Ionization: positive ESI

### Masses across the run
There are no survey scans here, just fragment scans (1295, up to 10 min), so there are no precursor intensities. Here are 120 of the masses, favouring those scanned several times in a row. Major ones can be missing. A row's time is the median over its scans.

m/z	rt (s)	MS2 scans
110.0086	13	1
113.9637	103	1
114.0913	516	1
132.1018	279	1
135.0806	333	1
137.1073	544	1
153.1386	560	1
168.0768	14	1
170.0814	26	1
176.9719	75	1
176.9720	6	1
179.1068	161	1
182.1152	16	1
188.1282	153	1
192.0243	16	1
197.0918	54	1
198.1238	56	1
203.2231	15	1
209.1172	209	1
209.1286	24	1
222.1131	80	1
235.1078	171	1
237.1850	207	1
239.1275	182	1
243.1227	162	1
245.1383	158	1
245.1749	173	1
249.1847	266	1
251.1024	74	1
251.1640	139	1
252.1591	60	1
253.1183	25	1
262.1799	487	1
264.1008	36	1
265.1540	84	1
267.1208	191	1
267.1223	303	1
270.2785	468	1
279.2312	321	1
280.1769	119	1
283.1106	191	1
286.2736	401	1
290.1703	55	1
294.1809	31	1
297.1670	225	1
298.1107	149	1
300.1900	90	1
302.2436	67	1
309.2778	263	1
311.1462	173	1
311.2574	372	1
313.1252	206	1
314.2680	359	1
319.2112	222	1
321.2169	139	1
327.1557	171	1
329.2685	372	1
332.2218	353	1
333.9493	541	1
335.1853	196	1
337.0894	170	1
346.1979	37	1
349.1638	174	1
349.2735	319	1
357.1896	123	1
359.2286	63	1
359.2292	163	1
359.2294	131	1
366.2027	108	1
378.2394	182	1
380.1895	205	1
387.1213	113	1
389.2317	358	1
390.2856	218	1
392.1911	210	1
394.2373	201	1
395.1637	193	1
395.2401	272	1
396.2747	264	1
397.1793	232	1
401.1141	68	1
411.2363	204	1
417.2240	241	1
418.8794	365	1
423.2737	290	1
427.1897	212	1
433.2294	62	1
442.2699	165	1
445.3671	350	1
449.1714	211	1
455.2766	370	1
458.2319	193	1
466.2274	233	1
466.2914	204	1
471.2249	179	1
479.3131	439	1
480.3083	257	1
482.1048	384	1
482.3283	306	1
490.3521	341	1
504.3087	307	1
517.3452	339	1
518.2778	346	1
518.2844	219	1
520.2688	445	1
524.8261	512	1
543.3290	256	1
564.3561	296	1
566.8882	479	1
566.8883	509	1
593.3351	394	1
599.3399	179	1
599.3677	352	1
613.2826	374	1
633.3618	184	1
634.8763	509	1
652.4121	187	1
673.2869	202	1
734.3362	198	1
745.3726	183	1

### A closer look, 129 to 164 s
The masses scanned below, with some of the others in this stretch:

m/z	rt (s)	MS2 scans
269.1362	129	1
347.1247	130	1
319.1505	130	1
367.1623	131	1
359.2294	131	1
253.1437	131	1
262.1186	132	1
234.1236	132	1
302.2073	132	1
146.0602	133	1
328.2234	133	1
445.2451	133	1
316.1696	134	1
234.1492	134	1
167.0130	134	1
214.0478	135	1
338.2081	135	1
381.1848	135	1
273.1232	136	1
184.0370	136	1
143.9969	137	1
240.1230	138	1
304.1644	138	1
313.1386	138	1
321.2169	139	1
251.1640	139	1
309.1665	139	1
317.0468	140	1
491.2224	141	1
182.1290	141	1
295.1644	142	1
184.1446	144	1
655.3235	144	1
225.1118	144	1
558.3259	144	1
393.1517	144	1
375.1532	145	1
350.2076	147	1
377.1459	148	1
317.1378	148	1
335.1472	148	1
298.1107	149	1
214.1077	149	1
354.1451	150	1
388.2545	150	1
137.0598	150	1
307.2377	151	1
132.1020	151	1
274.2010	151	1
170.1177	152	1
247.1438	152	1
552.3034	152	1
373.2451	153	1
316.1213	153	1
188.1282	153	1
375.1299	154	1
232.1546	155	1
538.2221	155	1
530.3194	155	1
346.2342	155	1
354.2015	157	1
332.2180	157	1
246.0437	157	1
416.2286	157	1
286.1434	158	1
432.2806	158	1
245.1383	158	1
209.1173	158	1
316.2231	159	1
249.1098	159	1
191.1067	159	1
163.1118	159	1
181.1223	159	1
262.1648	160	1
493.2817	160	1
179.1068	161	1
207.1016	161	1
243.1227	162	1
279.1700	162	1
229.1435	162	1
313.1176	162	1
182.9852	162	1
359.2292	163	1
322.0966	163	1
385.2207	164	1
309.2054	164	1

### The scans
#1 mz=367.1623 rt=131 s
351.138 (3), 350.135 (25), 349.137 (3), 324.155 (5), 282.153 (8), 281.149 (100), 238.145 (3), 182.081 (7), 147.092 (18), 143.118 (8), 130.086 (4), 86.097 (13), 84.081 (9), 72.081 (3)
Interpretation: Precursor loses NH3 to 350.135. Ranked ion formulas (unconfirmed): C19H24N2NaO4+, score 0.57; C16H23N4O6+, score 0.25; C16H28KN2O5+, score 0.09. If right, neutral C19H24N2O4, [M+Na]+. Assuming C19H24N2NaO4+: assigned ions: 350.135 C19H21NNaO4+, 281.149 C14H21N2O4+, 182.081 C9H12NO3+, 147.092 C9H11N2+, 143.118 C7H15N2O+, 86.097 C5H12N+, 84.081 C5H10N+.

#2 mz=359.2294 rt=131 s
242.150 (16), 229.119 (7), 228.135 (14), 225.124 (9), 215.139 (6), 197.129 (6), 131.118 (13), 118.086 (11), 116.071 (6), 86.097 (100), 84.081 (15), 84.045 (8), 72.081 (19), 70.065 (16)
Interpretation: Tentatively Ile-Gln-Val, CCC(C)C(N)C(=O)NC(CCC(N)=O)C(=O)NC(C(=O)O)C(C)C or a related isomer (C16H30N4O5, [M+H]+). Estimated probability 0.52. Class: Carboxylic acids and derivatives.
Structure candidates for C16H30N4O5 [M+H]+, most likely first: Ile-Gln-Val, CCC(C)C(N)C(=O)NC(CCC(N)=O)C(=O)NC(C(=O)O)C(C)C: 38%; Leu-Gln-Val, CC(C)CC(N)C(=O)NC(CCC(N)=O)C(=O)NC(C(=O)O)C(C)C: 11%; none of these: 51%
Fragment ions: m/z 70.065 C4H8N+; m/z 72.081 C4H10N+; m/z 84.045 C4H6NO+; m/z 84.081 C5H10N+; m/z 86.097 C5H12N+; m/z 116.071 C5H10NO2+; m/z 118.086 C5H12NO2+; m/z 131.118 C6H15N2O+; m/z 197.129 C10H17N2O2+; m/z 215.139 C10H19N2O3+; m/z 225.124 C11H17N2O3+; m/z 228.135 C10H18N3O3+; m/z 229.119 C10H17N2O4+; m/z 242.150 C11H20N3O3+

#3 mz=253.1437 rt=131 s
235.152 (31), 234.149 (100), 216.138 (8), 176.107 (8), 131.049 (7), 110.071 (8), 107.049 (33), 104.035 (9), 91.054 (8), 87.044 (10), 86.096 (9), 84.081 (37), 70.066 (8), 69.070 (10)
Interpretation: Small ions: 107.049 C7H7O+, 91.054 C7H7+, 87.044 C4H7O2+, 86.096 C5H12N+, 84.081 C5H10N+, 70.066 C4H8N+, 69.070 C5H9+. Often a marker: 84.081 (lysine or pipecolate immonium); isomers are possible.

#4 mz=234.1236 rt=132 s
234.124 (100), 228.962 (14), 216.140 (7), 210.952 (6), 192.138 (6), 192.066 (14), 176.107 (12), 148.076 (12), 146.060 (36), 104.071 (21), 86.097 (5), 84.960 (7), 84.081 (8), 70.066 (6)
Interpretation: Ion formula probably C12H16N3O2+. May be an in-source fragment. Estimated probability 0.88.
Fragment ions: m/z 70.066 C4H8N+; m/z 84.081 C5H10N+; m/z 86.097 C5H12N+; m/z 104.071 C4H10NO2+; m/z 146.060 C9H8NO+; m/z 148.076 C9H10NO+; m/z 176.107 C11H14NO+; m/z 234.124 C12H16N3O2+ (precursor)

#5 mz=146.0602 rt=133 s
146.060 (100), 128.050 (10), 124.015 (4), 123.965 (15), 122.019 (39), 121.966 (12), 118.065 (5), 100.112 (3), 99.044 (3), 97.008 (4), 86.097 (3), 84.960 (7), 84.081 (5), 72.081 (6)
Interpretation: Ion formula probably C9H8NO+.

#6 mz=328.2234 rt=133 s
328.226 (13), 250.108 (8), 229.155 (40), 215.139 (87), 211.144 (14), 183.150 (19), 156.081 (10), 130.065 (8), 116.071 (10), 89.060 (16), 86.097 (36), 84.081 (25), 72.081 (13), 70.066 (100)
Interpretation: Ion C16H30N3O4+, likely [M+H]+ of C16H29N3O4; structure open. Estimated probability 0.97.
Structure candidates for C16H29N3O4 [M+H]+, most likely first: Ile-Pro-Val, CCC(C)C(N)C(=O)N1CCCC1C(=O)NC(C(=O)O)C(C)C: 28%; Leu-Pro-Val, CC(C)CC(N)C(=O)N1CCCC1C(=O)NC(C(=O)O)C(C)C: 10%; CCC(C)C(NC(=O)C1CCCN1C(=O)C(N)C(C)C)C(=O)O: 3%; none of these: 59%
Fragment ions: m/z 70.066 C4H8N+; m/z 72.081 C4H10N+; m/z 84.081 C5H10N+; m/z 86.097 C5H12N+; m/z 116.071 C5H10NO2+; m/z 130.065 C9H8N+; m/z 156.081 C11H10N+; m/z 183.150 C10H19N2O+; m/z 211.144 C11H19N2O2+; m/z 215.139 C10H19N2O3+; m/z 229.155 C11H21N2O3+; m/z 328.226 C16H30N3O4+ (precursor)

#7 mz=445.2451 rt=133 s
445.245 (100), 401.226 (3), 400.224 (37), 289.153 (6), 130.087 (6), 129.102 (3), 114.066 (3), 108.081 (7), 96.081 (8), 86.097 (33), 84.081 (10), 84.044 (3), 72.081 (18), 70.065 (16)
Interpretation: Precursor loses CH3NO to 400.224. Small ions: 130.087 C6H12NO2+, 129.102 C6H13N2O+, 114.066 C4H8N3O+, 108.081 C7H10N+, 96.081 C6H10N+, 86.097 C5H12N+, 84.081 C5H10N+, 84.044 C4H6NO+, 72.081 C4H10N+, 70.065 C4H8N+. Often a marker: 86.097 (leucine or isoleucine immonium), 84.081 (lysine or pipecolate immonium), 70.065 (proline immonium); isomers are possible. Ranked ion formulas (unconfirmed): C23H33N4O5+, score 0.15.

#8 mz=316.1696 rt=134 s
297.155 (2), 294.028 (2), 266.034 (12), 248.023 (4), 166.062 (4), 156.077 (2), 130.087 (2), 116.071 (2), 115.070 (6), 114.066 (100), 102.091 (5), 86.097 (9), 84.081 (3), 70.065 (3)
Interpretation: Small ions: 102.091 C5H12NO+, 86.097 C5H12N+.

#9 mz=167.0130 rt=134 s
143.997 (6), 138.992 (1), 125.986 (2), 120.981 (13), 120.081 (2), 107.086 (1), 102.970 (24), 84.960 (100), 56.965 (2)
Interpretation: Likely inorganic or metal-containing ion. Estimated probability 0.80.

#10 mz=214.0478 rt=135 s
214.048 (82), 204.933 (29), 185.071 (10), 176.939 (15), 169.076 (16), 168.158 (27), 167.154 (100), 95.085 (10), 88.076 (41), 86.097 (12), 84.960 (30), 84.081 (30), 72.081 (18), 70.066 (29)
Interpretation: Small ions: 88.076 C4H10NO+, 72.081 C4H10N+, 70.066 C4H8N+. Often a marker: 70.066 (proline immonium); isomers are possible.

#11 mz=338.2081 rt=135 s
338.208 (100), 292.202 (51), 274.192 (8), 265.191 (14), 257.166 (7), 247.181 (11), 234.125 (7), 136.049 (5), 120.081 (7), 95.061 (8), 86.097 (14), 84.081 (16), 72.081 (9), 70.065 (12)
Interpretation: Ion C17H28N3O4+, likely [M+H]+ of C17H27N3O4; structure open. Estimated probability 0.77.
Fragment ions: m/z 70.065 C4H8N+; m/z 72.081 C4H10N+; m/z 84.081 C5H10N+; m/z 86.097 C5H12N+; m/z 95.061 C5H7N2+; m/z 120.081 C8H10N+; m/z 234.125 C12H16N3O2+; m/z 247.181 C15H23N2O+; m/z 257.166 C16H21N2O+; m/z 265.191 C15H25N2O2+; m/z 274.192 C16H24N3O+; m/z 292.202 C16H26N3O2+; m/z 338.208 C17H28N3O4+ (precursor)

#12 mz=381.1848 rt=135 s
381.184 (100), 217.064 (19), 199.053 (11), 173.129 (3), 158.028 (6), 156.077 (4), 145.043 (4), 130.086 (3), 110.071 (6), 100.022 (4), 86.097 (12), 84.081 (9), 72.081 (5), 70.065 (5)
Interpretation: Small ions: 156.077 C6H10N3O2+, 86.097 C5H12N+, 84.081 C5H10N+, 72.081 C4H10N+, 70.065 C4H8N+. Often a marker: 86.097 (leucine or isoleucine immonium), 84.081 (lysine or pipecolate immonium), 70.065 (proline immonium); isomers are possible. Ranked ion formulas (unconfirmed): C19H29N2O4S+, score 0.09.

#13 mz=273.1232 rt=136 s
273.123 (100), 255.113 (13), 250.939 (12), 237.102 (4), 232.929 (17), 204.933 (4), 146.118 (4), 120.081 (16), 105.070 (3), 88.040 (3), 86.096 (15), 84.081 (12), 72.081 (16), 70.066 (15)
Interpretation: Ion formula probably C15H17N2O3+. Another ion of the same compound would help confirm this. Estimated probability 0.81.
Fragment ions: m/z 70.066 C4H8N+; m/z 72.081 C4H10N+; m/z 84.081 C5H10N+; m/z 86.096 C5H12N+; m/z 88.040 C3H6NO2+; m/z 105.070 C8H9+; m/z 120.081 C8H10N+; m/z 237.102 C15H13N2O+; m/z 255.113 C15H15N2O2+; m/z 273.123 C15H17N2O3+ (precursor)

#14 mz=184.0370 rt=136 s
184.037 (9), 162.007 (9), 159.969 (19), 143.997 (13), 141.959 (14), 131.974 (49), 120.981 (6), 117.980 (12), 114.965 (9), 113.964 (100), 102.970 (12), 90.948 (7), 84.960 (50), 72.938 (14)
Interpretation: Likely inorganic or metal-containing ion. Estimated probability 0.80.

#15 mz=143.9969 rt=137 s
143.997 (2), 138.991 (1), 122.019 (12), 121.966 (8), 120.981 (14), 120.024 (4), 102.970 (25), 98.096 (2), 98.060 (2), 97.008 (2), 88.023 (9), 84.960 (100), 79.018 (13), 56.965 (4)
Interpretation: Likely inorganic or metal-containing ion. Estimated probability 0.80.

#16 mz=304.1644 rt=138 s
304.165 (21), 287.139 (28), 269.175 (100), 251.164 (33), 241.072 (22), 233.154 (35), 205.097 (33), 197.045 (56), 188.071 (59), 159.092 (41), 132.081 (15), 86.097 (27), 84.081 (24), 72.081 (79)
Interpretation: [M+H]+ of C16H21N3O3; probably Val-trp, CC(C)C(N)C(=O)NC(Cc1c[nH]c2ccccc12)C(=O)O or a near isomer. Estimated probability 0.77. Class: Carboxylic acids and derivatives.
Fragment ions: m/z 72.081 C4H10N+; m/z 84.081 C5H10N+; m/z 86.097 C5H12N+; m/z 132.081 C9H10N+; m/z 159.092 C10H11N2+; m/z 188.071 C11H10NO2+; m/z 205.097 C11H13N2O2+; m/z 233.154 C15H21O2+; m/z 287.139 C16H19N2O3+; m/z 304.165 C16H22N3O3+ (precursor)

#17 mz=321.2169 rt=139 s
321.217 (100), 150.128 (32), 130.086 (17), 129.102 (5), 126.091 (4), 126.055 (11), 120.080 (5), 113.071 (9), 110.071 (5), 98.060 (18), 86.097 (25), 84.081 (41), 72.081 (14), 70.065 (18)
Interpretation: Ion formula probably C18H29N2O3+. Estimated probability 0.53.
Fragment ions: m/z 70.065 C4H8N+; m/z 72.081 C4H10N+; m/z 84.081 C5H10N+; m/z 86.097 C5H12N+; m/z 98.060 C5H8NO+; m/z 113.071 C5H9N2O+; m/z 120.080 C8H10N+; m/z 126.055 C6H8NO2+; m/z 126.091 C7H12NO+; m/z 129.102 C6H13N2O+; m/z 130.086 C6H12NO2+; m/z 150.128 C10H16N+; m/z 321.217 C18H29N2O3+ (precursor)

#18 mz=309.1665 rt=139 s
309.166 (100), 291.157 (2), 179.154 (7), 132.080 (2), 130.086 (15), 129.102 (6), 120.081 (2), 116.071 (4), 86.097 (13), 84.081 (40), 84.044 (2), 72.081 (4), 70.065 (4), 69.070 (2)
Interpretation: Small ions: 116.071 C5H10NO2+, 86.097 C5H12N+, 84.081 C5H10N+, 72.081 C4H10N+, 70.065 C4H8N+. Often a marker: 86.097 (leucine or isoleucine immonium), 84.081 (lysine or pipecolate immonium); isomers are possible. Ranked ion formulas (unconfirmed): C12H25N2O7+, score 0.19.

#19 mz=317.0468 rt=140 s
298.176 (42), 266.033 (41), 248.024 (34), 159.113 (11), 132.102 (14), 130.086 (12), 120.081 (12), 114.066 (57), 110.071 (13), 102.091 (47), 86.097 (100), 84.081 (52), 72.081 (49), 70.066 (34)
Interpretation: Small ions: 114.066 C4H8N3O+, 102.091 C5H12NO+, 86.097 C5H12N+, 84.081 C5H10N+, 72.081 C4H10N+, 70.066 C4H8N+. Often a marker: 86.097 (leucine or isoleucine immonium), 84.081 (lysine or pipecolate immonium), 70.066 (proline immonium); isomers are possible.

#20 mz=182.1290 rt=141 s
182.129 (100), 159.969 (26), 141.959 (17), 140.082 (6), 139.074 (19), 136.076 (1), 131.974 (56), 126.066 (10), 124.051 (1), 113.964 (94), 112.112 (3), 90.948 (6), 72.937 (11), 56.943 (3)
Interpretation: Ion formula probably C9H16N3O+. This spectrum alone may not be enough to confirm it. Much of the strong signal is not assigned to this ion.

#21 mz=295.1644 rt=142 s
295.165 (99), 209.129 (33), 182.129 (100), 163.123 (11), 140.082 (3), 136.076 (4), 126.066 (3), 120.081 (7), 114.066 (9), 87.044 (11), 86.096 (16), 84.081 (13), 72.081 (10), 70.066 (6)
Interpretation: Ion formula probably C15H23N2O4+. This scan alone may not settle the call.

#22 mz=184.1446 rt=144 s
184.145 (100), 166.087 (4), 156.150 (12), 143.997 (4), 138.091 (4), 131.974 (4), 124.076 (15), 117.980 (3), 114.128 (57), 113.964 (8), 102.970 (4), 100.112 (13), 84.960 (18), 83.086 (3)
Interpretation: Ion formula probably C9H18N3O+. Estimated probability 0.53.
Structure candidates for C9H17N3O [M+H]+, most likely first: CCCCCC1C(=O)N=C(N)N1C (in silico): 12%; none of these: 88%
Fragment ions: m/z 83.086 C6H11+; m/z 100.112 C6H14N+; m/z 114.128 C7H16N+; m/z 124.076 C7H10NO+; m/z 138.091 C8H12NO+; m/z 156.150 C8H18N3+; m/z 184.145 C9H18N3O+ (precursor)

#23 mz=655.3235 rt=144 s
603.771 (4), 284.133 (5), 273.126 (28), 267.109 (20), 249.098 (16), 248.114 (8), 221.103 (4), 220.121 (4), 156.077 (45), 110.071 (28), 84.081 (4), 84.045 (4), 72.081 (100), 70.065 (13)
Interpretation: Small ions: 110.071 C5H8N3+, 72.081 C4H10N+, 70.065 C4H8N+. Often a marker: 110.071 (histidine immonium); isomers are possible.

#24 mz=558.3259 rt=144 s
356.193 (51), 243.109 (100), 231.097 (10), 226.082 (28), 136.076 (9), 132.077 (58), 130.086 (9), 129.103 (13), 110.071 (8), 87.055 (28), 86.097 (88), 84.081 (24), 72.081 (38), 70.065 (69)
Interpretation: Small ions: 130.086 C6H12NO2+, 129.103 C6H13N2O+, 110.071 C5H8N3+, 87.055 C3H7N2O+, 86.097 C5H12N+, 84.081 C5H10N+, 72.081 C4H10N+, 70.065 C4H8N+. Often a marker: 86.097 (leucine or isoleucine immonium), 84.081 (lysine or pipecolate immonium), 70.065 (proline immonium); isomers are possible.

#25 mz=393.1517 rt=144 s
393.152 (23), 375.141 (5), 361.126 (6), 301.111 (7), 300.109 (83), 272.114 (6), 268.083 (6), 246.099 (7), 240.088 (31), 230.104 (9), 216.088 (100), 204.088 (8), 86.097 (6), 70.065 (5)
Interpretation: Tentatively COC(=O)NC(C(=O)OC)C(O)Cc1c(C)nc2n(C)c3nc[nH]c3c(=O)n12 (C16H20N6O6, [M+H]+). Estimated probability 0.67. Class: Carboxylic acids and derivatives.
Structure candidates for C16H20N6O6 [M+H]+, most likely first: COC(=O)NC(C(=O)OC)C(O)Cc1c(C)nc2n(C)c3nc[nH]c3c(=O)n12: 67%; COC(=O)NC(CC(O)c1c(C)nc2n(C)c3nc[nH]c3c(=O)n12)C(=O)OC (in silico): 3%; none of these: 30%
Fragment ions: m/z 70.065 C4H8N+; m/z 86.097 C5H12N+; m/z 204.088 C9H10N5O+; m/z 216.088 C10H10N5O+; m/z 230.104 C11H12N5O+; m/z 240.088 C12H10N5O+; m/z 246.099 C11H12N5O2+; m/z 300.109 C14H14N5O3+; m/z 361.126 C15H17N6O5+; m/z 375.141 C16H19N6O5+; m/z 393.152 C16H21N6O6+ (precursor)

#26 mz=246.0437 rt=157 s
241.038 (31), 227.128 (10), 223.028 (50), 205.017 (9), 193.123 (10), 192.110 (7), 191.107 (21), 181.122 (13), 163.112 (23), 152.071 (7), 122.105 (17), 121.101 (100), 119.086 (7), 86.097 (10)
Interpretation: Small ions: 152.071 C8H10NO2+.

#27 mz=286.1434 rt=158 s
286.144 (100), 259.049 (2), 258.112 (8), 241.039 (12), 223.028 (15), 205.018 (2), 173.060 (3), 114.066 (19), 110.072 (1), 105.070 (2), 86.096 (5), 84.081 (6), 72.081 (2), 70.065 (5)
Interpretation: Ion formula probably C17H20NO3+. This spectrum alone may not be enough to confirm it.

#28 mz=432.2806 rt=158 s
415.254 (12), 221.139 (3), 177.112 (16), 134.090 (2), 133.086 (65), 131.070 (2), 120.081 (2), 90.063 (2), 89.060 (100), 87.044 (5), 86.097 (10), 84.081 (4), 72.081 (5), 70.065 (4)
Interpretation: Likely Nonaethylene glycol, OCCOCCOCCOCCOCCOCCOCCOCCOCCO (C18H38O10, [M+NH4]+). Estimated probability 0.70. Class: Organooxygen compounds.
Structure candidates for C18H38O10 [M+NH4]+, most likely first: Nonaethylene glycol, OCCOCCOCCOCCOCCOCCOCCOCCOCCO: 70%; none of these: 30%
Fragment ions: m/z 87.044 C4H7O2+; m/z 89.060 C4H9O2+; m/z 133.086 C6H13O3+; m/z 177.112 C8H17O4+; m/z 415.254 C18H39O10+

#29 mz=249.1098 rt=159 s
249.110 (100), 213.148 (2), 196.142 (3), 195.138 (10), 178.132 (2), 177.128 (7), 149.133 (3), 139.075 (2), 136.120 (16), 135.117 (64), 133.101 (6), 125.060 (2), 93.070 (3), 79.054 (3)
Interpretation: Ion formula probably C12H18NaO4+. Another ion of the same compound would help confirm this. Estimated probability 0.82.
Fragment ions: m/z 93.070 C7H9+; m/z 133.101 C10H13+; m/z 135.117 C10H15+; m/z 249.110 C12H18NaO4+ (precursor)

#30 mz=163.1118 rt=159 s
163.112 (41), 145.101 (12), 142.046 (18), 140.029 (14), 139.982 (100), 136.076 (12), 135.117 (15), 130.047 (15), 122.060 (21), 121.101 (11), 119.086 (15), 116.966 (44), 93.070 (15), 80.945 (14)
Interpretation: Ion formula probably C11H15O+. Much of the strong signal is not assigned to this ion.

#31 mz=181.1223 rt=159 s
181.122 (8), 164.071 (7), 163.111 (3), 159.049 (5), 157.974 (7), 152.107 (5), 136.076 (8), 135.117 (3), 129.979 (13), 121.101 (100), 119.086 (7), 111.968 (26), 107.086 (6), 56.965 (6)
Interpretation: Ion C11H17O2+, likely [M+H]+ of C11H16O2; structure open. Estimated probability 0.77.
Fragment ions: m/z 107.086 C8H11+; m/z 119.086 C9H11+; m/z 121.101 C9H13+; m/z 181.122 C11H17O2+ (precursor)

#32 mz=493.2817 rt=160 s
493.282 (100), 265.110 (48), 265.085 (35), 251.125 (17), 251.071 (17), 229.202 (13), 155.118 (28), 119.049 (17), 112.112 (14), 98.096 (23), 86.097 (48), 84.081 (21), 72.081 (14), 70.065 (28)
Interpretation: Tentatively O=C1C2c3cc(ccc3OC2c2ccc(O)cc2)C2CC(O)=NCCCN1CCCCNCCCN2 or a related isomer (C28H36N4O4, [M+H]+). This scan alone may not settle the call. Estimated probability 0.51.
Structure candidates for C28H36N4O4 [M+H]+, most likely first: O=C1C2c3cc(ccc3OC2c2ccc(O)cc2)C2CC(O)=NCCCN1CCCCNCCCN2: 30%; O=C1CC2NCCCNCCCCN(CCCN1)C(=O)C=Cc1ccc(O)c(c1)Oc1ccc2cc1: 7%; O=C1CC2NCCCNCCCCN(CCCN1)C(=O)C1c3c(cccc32)OC1c1ccc(O)cc1: 4%; none of these: 59%
Fragment ions: m/z 70.065 C4H8N+; m/z 72.081 C4H10N+; m/z 84.081 C5H10N+; m/z 86.097 C5H12N+; m/z 98.096 C6H12N+; m/z 112.112 C7H14N+; m/z 119.049 C8H7O+; m/z 155.118 C8H15N2O+; m/z 229.202 C11H25N4O+; m/z 251.071 C16H11O3+; m/z 493.282 C28H37N4O4+ (precursor)

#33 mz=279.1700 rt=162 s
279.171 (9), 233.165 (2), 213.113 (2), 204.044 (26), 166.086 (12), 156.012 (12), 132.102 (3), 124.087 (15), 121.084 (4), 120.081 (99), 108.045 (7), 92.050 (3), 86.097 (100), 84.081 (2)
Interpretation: Tentatively H-Leu-Phe-OH, CC(C)CC(N)C(=O)NC(Cc1ccccc1)C(=O)O or a related isomer (C15H22N2O3, [M+H]+). Estimated probability 0.63. Class: Carboxylic acids and derivatives.
Structure candidates for C15H22N2O3 [M+H]+, most likely first: H-Leu-Phe-OH, CC(C)CC(N)C(=O)NC(Cc1ccccc1)C(=O)O: 10%; H-Phe-Leu-OH, CC(C)CC(NC(=O)C(N)Cc1ccccc1)C(=O)O: 6%; H-Ile-Phe, CCC(C)C(N)C(=O)NC(Cc1ccccc1)C(=O)O: 5%; none of these: 79%
Fragment ions: m/z 86.097 C5H12N+; m/z 108.045 C6H6NO+; m/z 120.081 C8H10N+; m/z 166.086 C9H12NO2+; m/z 279.171 C15H23N2O3+ (precursor)

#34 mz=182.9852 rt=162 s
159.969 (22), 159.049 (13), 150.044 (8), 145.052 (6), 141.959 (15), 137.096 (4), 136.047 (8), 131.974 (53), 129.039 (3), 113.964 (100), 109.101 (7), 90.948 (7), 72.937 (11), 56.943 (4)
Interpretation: Likely inorganic or metal-containing ion. Estimated probability 0.80.

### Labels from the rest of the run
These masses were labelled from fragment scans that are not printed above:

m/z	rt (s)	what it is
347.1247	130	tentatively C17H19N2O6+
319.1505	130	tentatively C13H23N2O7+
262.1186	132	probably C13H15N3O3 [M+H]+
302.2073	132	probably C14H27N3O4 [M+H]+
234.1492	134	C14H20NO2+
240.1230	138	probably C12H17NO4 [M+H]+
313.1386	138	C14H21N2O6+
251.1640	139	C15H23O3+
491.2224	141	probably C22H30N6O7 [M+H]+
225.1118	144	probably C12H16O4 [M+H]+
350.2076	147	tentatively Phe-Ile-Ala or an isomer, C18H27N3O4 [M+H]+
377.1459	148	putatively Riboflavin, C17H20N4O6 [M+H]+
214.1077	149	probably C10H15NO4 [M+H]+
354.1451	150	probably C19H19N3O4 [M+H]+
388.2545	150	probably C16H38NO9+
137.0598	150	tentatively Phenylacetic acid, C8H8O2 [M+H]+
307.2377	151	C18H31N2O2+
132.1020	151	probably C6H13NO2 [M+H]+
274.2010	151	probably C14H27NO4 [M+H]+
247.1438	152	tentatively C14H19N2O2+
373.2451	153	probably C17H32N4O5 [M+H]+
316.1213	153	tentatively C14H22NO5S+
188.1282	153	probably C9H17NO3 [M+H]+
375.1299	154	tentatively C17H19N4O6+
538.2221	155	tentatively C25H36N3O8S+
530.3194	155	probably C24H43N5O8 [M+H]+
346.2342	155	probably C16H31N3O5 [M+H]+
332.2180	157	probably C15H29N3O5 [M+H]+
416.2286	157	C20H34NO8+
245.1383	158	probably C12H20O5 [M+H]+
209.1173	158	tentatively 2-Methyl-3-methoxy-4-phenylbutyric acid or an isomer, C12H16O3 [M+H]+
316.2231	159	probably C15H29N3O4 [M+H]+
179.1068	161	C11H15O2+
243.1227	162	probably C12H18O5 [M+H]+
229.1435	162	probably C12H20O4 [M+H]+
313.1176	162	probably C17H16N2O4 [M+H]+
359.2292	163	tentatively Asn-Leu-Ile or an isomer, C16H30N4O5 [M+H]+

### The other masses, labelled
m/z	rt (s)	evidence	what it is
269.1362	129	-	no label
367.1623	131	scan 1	no label
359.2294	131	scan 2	tentatively Ile-Gln-Val or an isomer, C16H30N4O5 [M+H]+
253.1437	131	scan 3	no label
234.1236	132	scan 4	tentatively C12H16N3O2+
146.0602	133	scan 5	tentatively C9H8NO+
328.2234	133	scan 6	probably C16H29N3O4 [M+H]+
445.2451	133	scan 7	no label
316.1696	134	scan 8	no label
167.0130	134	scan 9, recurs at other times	probably an inorganic or metal-containing ion (perhaps background, or a peak's tail)
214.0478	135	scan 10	no label
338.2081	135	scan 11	probably C17H27N3O4 [M+H]+
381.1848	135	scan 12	no label
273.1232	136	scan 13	tentatively C15H17N2O3+
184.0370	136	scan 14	probably an inorganic or metal-containing ion
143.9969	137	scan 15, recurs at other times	probably an inorganic or metal-containing ion (perhaps background, or a peak's tail)
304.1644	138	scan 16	likely Val-trp or an isomer, C16H21N3O3 [M+H]+
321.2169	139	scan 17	tentatively C18H29N2O3+
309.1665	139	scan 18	no label
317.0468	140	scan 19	no label
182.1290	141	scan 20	tentatively C9H16N3O+ (the spectrum may be mixed)
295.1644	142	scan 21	tentatively C15H23N2O4+
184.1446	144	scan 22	tentatively C9H18N3O+
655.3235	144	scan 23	no label
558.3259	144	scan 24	no label
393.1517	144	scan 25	tentatively COC(=O)NC(C(=O)OC)C(O)Cc1c(C)nc2n(C)c3nc[nH]c3c(=O)n12, C16H20N6O6 [M+H]+
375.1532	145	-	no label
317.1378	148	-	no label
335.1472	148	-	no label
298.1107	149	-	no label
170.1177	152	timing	probably [M+H-H2O]+ of the molecule that gives 188.1282 (C9H17NO3)
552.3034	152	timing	probably [M+Na]+ of the molecule that gives 530.3194 (C24H43N5O8)
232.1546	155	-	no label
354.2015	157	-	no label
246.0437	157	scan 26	no label
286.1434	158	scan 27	tentatively C17H20NO3+
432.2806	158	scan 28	likely Nonaethylene glycol, C18H38O10 [M+NH4]+, usually a lab contaminant
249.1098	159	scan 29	tentatively C12H18NaO4+
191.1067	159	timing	probably [M+H-H2O]+ of the molecule that gives 209.1173 (tentatively 2-Methyl-3-methoxy-4-phenylbutyric acid or an isomer)
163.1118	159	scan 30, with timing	probably [M+H-H2O]+ of the molecule that gives 181.1223 (C11H16O2)
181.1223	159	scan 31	probably C11H16O2 [M+H]+
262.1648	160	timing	probably [M+NH4]+ of the molecule that gives 245.1383 (C12H20O5)
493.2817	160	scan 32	tentatively O=C1C2c3cc(ccc3OC2c2ccc(O)cc2)C2CC(O)=NCCCN1CCCCNCCCN2 or an isomer, C28H36N4O4 [M+H]+
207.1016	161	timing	probably [M+H-2H2O]+ of the molecule that gives 243.1227 (C12H18O5)
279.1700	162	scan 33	tentatively H-Leu-Phe-OH or an isomer, C15H22N2O3 [M+H]+
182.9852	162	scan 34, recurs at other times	probably an inorganic or metal-containing ion (perhaps background, or a peak's tail)
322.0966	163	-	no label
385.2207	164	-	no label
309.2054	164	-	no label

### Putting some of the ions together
- At 153 s, 2 masses probably come from one molecule, C9H17NO3: 188.1282 [M+H]+ and 170.1177 [M+H-H2O]+.
- At 155 s, 2 masses probably come from one molecule, C24H43N5O8: 530.3194 [M+H]+ and 552.3034 [M+Na]+.
- At 158 s, 2 masses probably come from one molecule, C12H20O5: 245.1383 [M+H]+ and 262.1648 [M+NH4]+.
- At 158 s, 2 masses probably come from one molecule, tentatively 2-Methyl-3-methoxy-4-phenylbutyric acid or an isomer (C12H16O3): 209.1173 [M+H]+ and 191.1067 [M+H-H2O]+.
- At 159 s, 2 masses probably come from one molecule, C11H16O2: 181.1223 [M+H]+ and 163.1118 [M+H-H2O]+.
- At 162 s, 2 masses probably come from one molecule, C12H18O5: 243.1227 [M+H]+ and 207.1016 [M+H-2H2O]+.